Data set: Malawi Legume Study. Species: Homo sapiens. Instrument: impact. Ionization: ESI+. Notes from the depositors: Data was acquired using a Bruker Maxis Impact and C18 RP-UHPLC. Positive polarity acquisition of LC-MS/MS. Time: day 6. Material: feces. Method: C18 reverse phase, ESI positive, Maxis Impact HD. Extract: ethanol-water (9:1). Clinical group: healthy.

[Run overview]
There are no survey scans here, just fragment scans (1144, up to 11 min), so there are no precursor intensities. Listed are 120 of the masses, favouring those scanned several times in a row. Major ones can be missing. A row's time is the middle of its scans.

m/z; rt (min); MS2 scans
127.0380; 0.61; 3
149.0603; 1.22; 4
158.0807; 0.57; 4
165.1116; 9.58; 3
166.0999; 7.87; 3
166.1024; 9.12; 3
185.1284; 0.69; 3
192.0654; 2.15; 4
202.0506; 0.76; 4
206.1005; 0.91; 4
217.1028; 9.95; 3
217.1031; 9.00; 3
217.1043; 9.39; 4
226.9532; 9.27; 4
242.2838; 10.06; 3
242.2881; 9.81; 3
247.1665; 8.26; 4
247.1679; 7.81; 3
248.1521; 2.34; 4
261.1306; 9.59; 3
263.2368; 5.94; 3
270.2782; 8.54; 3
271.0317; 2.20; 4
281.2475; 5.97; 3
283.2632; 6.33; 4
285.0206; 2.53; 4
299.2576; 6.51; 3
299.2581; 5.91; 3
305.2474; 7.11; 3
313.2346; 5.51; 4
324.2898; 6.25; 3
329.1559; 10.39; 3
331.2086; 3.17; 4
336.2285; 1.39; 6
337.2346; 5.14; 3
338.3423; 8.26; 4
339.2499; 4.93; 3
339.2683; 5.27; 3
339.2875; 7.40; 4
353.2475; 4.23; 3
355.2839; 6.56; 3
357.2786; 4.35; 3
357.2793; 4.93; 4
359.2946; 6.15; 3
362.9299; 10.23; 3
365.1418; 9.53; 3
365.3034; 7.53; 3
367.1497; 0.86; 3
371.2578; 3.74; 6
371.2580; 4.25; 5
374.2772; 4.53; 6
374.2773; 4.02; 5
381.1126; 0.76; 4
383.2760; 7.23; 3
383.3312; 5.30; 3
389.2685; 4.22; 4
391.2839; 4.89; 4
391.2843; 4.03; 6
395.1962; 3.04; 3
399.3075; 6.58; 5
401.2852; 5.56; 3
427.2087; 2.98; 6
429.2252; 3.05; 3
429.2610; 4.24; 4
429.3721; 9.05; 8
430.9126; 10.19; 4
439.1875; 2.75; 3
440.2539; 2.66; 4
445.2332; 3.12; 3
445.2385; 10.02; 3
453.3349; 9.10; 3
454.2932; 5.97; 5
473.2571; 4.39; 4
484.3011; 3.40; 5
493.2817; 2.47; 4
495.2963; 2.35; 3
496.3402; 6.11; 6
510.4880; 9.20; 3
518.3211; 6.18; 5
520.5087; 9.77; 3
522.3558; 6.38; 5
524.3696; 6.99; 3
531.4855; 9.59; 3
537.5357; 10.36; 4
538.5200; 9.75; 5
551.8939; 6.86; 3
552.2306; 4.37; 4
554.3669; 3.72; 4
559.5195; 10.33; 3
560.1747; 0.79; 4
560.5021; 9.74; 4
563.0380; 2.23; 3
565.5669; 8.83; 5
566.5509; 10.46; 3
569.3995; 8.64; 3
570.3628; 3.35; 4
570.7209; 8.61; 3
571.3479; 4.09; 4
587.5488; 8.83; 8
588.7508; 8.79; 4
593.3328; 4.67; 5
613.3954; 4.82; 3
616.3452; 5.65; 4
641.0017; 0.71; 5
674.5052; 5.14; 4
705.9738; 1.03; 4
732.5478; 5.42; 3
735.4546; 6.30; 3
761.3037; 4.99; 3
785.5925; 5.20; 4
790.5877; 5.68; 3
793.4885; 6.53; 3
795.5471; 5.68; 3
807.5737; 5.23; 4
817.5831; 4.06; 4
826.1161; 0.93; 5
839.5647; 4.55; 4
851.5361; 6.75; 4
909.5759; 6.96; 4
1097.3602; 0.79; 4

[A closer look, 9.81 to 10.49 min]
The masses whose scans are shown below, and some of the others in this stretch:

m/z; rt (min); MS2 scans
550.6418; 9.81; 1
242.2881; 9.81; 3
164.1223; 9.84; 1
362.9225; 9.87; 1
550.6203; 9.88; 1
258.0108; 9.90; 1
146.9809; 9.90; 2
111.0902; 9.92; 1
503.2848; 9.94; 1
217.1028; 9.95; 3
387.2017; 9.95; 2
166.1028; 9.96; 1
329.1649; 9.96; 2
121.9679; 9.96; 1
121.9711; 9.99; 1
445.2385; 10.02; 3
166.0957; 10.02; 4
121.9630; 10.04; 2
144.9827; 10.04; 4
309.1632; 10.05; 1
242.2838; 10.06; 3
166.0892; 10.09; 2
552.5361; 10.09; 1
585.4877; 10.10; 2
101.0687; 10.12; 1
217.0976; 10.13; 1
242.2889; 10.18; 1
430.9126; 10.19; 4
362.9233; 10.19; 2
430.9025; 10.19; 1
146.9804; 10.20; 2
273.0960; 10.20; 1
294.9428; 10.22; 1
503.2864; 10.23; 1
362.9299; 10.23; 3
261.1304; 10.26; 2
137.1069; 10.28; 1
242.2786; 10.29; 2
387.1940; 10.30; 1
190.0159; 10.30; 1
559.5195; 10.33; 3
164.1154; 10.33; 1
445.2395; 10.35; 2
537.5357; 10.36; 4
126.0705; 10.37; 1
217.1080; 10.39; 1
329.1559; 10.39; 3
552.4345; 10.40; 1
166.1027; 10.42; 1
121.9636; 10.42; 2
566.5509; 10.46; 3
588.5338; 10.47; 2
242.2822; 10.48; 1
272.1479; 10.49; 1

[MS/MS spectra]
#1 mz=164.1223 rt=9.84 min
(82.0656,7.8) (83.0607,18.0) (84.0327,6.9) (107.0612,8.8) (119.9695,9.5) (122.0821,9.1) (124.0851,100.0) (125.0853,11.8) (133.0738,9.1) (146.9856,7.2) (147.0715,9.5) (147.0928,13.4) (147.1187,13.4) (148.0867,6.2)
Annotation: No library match. No formula scored well.

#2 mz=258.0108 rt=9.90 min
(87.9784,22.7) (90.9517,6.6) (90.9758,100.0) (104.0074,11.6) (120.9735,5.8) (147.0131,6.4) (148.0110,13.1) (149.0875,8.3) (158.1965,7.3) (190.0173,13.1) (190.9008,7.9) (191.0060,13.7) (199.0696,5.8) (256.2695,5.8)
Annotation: Likely inorganic or metal-containing ion.

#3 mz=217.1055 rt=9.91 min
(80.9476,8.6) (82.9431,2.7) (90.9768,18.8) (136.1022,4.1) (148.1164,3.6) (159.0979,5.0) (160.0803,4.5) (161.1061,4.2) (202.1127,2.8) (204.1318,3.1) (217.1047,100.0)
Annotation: Likely inorganic or metal-containing ion. This scan alone may not settle the call.

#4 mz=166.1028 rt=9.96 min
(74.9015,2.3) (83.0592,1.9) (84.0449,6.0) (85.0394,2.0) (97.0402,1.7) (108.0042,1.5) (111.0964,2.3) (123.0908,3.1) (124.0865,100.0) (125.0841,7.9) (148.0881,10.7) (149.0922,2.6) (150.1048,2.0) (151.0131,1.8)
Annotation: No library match. No formula scored well.

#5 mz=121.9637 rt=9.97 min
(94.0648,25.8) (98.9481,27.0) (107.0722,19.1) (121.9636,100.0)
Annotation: Likely inorganic or metal-containing ion. This scan alone may not settle the call.

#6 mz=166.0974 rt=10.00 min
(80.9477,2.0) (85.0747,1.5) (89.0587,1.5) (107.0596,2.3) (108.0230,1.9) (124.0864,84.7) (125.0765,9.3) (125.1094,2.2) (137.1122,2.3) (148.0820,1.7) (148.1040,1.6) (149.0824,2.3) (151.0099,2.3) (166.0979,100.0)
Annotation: Likely formula C8H11N3O ([M+H]+, ion C8H12N3O+). This scan alone may not settle the call.
Peaks:
- 166.0979 precursor
- 124.0864 C6H10N3+

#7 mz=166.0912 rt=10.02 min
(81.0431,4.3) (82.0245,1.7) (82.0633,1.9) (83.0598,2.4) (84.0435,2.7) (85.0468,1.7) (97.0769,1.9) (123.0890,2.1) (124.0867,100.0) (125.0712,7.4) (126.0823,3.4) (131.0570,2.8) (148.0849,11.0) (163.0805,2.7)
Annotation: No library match. No formula scored well.

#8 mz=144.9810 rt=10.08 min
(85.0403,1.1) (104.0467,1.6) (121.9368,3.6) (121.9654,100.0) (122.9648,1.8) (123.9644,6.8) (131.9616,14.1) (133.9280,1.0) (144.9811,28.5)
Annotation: Likely inorganic or metal-containing ion.

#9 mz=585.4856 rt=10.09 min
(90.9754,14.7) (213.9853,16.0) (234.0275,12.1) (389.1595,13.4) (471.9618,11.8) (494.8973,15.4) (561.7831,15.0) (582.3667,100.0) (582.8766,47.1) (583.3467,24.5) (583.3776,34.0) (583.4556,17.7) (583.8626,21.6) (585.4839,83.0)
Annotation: The ion is C36H66NaO4+. This scan alone may not settle the call. Much of the strong signal is not assigned to this ion.

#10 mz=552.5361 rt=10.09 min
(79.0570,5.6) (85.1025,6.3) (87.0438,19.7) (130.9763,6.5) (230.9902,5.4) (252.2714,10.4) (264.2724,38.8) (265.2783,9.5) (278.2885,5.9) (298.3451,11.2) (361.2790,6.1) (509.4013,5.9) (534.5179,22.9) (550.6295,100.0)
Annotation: The ion is C35H70NO3+. This scan alone may not settle the call. Much of the strong signal is not assigned to this ion.

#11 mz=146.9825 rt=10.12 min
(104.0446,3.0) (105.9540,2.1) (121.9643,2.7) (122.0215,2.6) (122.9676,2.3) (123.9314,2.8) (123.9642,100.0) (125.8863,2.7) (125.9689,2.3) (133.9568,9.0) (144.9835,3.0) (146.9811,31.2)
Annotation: Likely inorganic or metal-containing ion.

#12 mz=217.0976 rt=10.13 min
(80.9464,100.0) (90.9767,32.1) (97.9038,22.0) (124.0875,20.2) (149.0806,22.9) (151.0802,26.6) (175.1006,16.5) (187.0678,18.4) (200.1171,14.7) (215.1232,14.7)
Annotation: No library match. No formula scored well. Fragments with one fitting formula: 124.0875 C6H10N3+.

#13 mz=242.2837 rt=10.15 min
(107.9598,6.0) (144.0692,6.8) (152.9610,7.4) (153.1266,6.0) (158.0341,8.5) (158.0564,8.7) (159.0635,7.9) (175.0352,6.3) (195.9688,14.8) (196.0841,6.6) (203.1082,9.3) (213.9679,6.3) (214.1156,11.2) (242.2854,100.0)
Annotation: Best ion formula, uncertain: C16H36N+. This scan alone may not settle the call.

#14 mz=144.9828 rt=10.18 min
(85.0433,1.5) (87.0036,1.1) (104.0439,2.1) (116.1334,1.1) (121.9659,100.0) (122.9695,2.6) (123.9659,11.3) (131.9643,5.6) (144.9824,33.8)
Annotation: Likely inorganic or metal-containing ion.

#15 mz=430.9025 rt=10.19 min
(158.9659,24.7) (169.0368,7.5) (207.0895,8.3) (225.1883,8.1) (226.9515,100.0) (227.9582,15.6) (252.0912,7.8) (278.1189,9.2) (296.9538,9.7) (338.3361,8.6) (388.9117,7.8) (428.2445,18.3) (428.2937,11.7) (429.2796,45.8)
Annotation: Likely inorganic or metal-containing ion. This scan alone may not settle the call.

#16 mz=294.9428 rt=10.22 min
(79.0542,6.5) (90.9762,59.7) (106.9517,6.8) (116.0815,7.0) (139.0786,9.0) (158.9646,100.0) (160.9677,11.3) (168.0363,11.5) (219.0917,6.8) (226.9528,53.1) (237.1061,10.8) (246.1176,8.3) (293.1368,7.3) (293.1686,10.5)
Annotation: Reads as salt cluster ion (C4O4F6Na3+).

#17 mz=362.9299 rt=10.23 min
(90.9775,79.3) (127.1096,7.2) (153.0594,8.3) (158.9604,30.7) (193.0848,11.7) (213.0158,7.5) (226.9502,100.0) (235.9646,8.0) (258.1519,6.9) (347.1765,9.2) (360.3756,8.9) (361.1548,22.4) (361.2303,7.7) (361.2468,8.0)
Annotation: Likely salt cluster ion. This scan alone may not settle the call.

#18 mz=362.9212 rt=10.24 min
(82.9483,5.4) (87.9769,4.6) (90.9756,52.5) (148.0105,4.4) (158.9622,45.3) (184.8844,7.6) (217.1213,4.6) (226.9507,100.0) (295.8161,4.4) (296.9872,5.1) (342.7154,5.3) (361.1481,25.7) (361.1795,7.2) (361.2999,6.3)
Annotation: Likely inorganic or metal-containing ion.

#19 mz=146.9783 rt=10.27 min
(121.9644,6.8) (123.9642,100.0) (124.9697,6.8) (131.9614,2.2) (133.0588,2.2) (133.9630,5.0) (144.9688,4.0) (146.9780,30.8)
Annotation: Likely inorganic or metal-containing ion.

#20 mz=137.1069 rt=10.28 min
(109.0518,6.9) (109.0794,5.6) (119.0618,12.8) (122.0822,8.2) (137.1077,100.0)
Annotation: The ion is C8H13N2+. This scan alone may not settle the call.

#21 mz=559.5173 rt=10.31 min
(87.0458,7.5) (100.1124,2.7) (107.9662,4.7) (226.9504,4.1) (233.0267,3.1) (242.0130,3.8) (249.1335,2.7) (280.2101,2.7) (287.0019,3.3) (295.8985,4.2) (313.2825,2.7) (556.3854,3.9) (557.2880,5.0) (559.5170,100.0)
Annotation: Best ion formula, uncertain: C34H68N2NaO2+. This ion alone may not settle the call.

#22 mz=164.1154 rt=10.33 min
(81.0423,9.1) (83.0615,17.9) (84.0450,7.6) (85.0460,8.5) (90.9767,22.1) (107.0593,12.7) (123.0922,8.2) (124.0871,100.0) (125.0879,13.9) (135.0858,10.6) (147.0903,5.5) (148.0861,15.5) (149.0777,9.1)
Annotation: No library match. No formula scored well.

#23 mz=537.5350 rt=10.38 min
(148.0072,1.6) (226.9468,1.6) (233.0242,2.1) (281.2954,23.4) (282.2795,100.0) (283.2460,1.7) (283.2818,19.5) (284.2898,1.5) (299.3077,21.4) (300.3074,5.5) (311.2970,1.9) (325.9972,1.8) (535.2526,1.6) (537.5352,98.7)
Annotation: [M+H]+ of C34H68N2O2; a weak lead is N-[2-(hexadecanoylamino)ethyl]hexadecanamide, CCCCCCCCCCCCCCCC(=O)NCCNC(=O)CCCCCCCCCCCCCCC or something close to it. Likely class: Fatty Acyls. This scan alone may not settle the call.
Peaks:
- 537.5352 precursor
- 282.2795 C18H36NO+
- 281.2954 C18H37N2+

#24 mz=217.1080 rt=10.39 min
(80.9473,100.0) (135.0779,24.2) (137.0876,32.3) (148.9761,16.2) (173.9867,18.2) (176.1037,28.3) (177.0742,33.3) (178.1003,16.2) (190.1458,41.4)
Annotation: Likely inorganic or metal-containing ion. This scan alone may not settle the call.

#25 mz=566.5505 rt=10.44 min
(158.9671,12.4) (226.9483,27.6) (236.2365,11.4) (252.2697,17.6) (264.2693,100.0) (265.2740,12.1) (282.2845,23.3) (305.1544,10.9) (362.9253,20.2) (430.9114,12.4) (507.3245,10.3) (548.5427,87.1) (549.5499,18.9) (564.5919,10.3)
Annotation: Likely the lipid Cer 36:1;O2 (C36H71NO3, [M+H]+).

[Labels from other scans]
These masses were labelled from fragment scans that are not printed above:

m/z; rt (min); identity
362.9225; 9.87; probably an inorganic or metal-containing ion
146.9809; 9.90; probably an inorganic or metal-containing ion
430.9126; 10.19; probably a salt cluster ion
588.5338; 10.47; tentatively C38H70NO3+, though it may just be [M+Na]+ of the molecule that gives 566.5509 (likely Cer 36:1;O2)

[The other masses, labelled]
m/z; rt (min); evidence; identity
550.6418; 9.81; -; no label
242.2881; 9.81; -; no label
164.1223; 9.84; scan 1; no label
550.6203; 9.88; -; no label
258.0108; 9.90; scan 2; probably an inorganic or metal-containing ion
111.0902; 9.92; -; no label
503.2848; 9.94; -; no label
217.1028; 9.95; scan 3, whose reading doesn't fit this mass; no label
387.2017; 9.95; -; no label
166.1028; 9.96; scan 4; no label
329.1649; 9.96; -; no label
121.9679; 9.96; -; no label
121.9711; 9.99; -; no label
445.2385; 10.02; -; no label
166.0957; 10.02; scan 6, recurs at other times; probably C8H11N3O [M+H]+ (perhaps background, or a peak's tail)
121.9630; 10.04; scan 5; probably an inorganic or metal-containing ion
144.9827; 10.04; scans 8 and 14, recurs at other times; probably an inorganic or metal-containing ion (perhaps background, or a peak's tail)
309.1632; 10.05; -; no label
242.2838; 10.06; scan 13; tentatively C16H36N+
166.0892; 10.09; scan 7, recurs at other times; no label (perhaps background, or a peak's tail)
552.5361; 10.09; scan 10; probably C35H70NO3+ (the spectrum may be mixed)
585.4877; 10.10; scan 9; probably C36H66NaO4+ (the spectrum may be mixed)
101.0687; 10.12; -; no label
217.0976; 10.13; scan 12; no label
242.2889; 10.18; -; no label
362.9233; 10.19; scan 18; probably an inorganic or metal-containing ion
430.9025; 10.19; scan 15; probably an inorganic or metal-containing ion
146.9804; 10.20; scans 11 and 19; probably an inorganic or metal-containing ion
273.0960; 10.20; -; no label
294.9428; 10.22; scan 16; probably a salt cluster ion
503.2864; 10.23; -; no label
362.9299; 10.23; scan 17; probably a salt cluster ion
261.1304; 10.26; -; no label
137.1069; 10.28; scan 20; probably C8H13N2+
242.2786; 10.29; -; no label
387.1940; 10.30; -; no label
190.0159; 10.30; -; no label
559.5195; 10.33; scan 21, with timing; probably [M+Na]+ of the molecule that gives 537.5357 (tentatively N-[2-(hexadecanoylamino)ethyl]hexadecanamide or an isomer), usually a lab contaminant
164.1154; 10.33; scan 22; no label
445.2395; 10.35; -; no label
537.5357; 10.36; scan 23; tentatively N-[2-(hexadecanoylamino)ethyl]hexadecanamide or an isomer, C34H68N2O2 [M+H]+, usually a lab contaminant
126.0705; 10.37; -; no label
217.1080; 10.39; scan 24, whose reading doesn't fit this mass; no label
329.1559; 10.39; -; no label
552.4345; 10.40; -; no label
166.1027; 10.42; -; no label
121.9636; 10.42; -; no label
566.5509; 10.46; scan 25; likely Cer 36:1;O2, C36H71NO3 [M+H]+
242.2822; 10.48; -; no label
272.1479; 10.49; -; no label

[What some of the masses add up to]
- At 10.36 min, 2 masses probably come from one molecule, tentatively N-[2-(hexadecanoylamino)ethyl]hexadecanamide or an isomer (C34H68N2O2), usually a lab contaminant: 537.5357 [M+H]+ and 559.5195 [M+Na]+.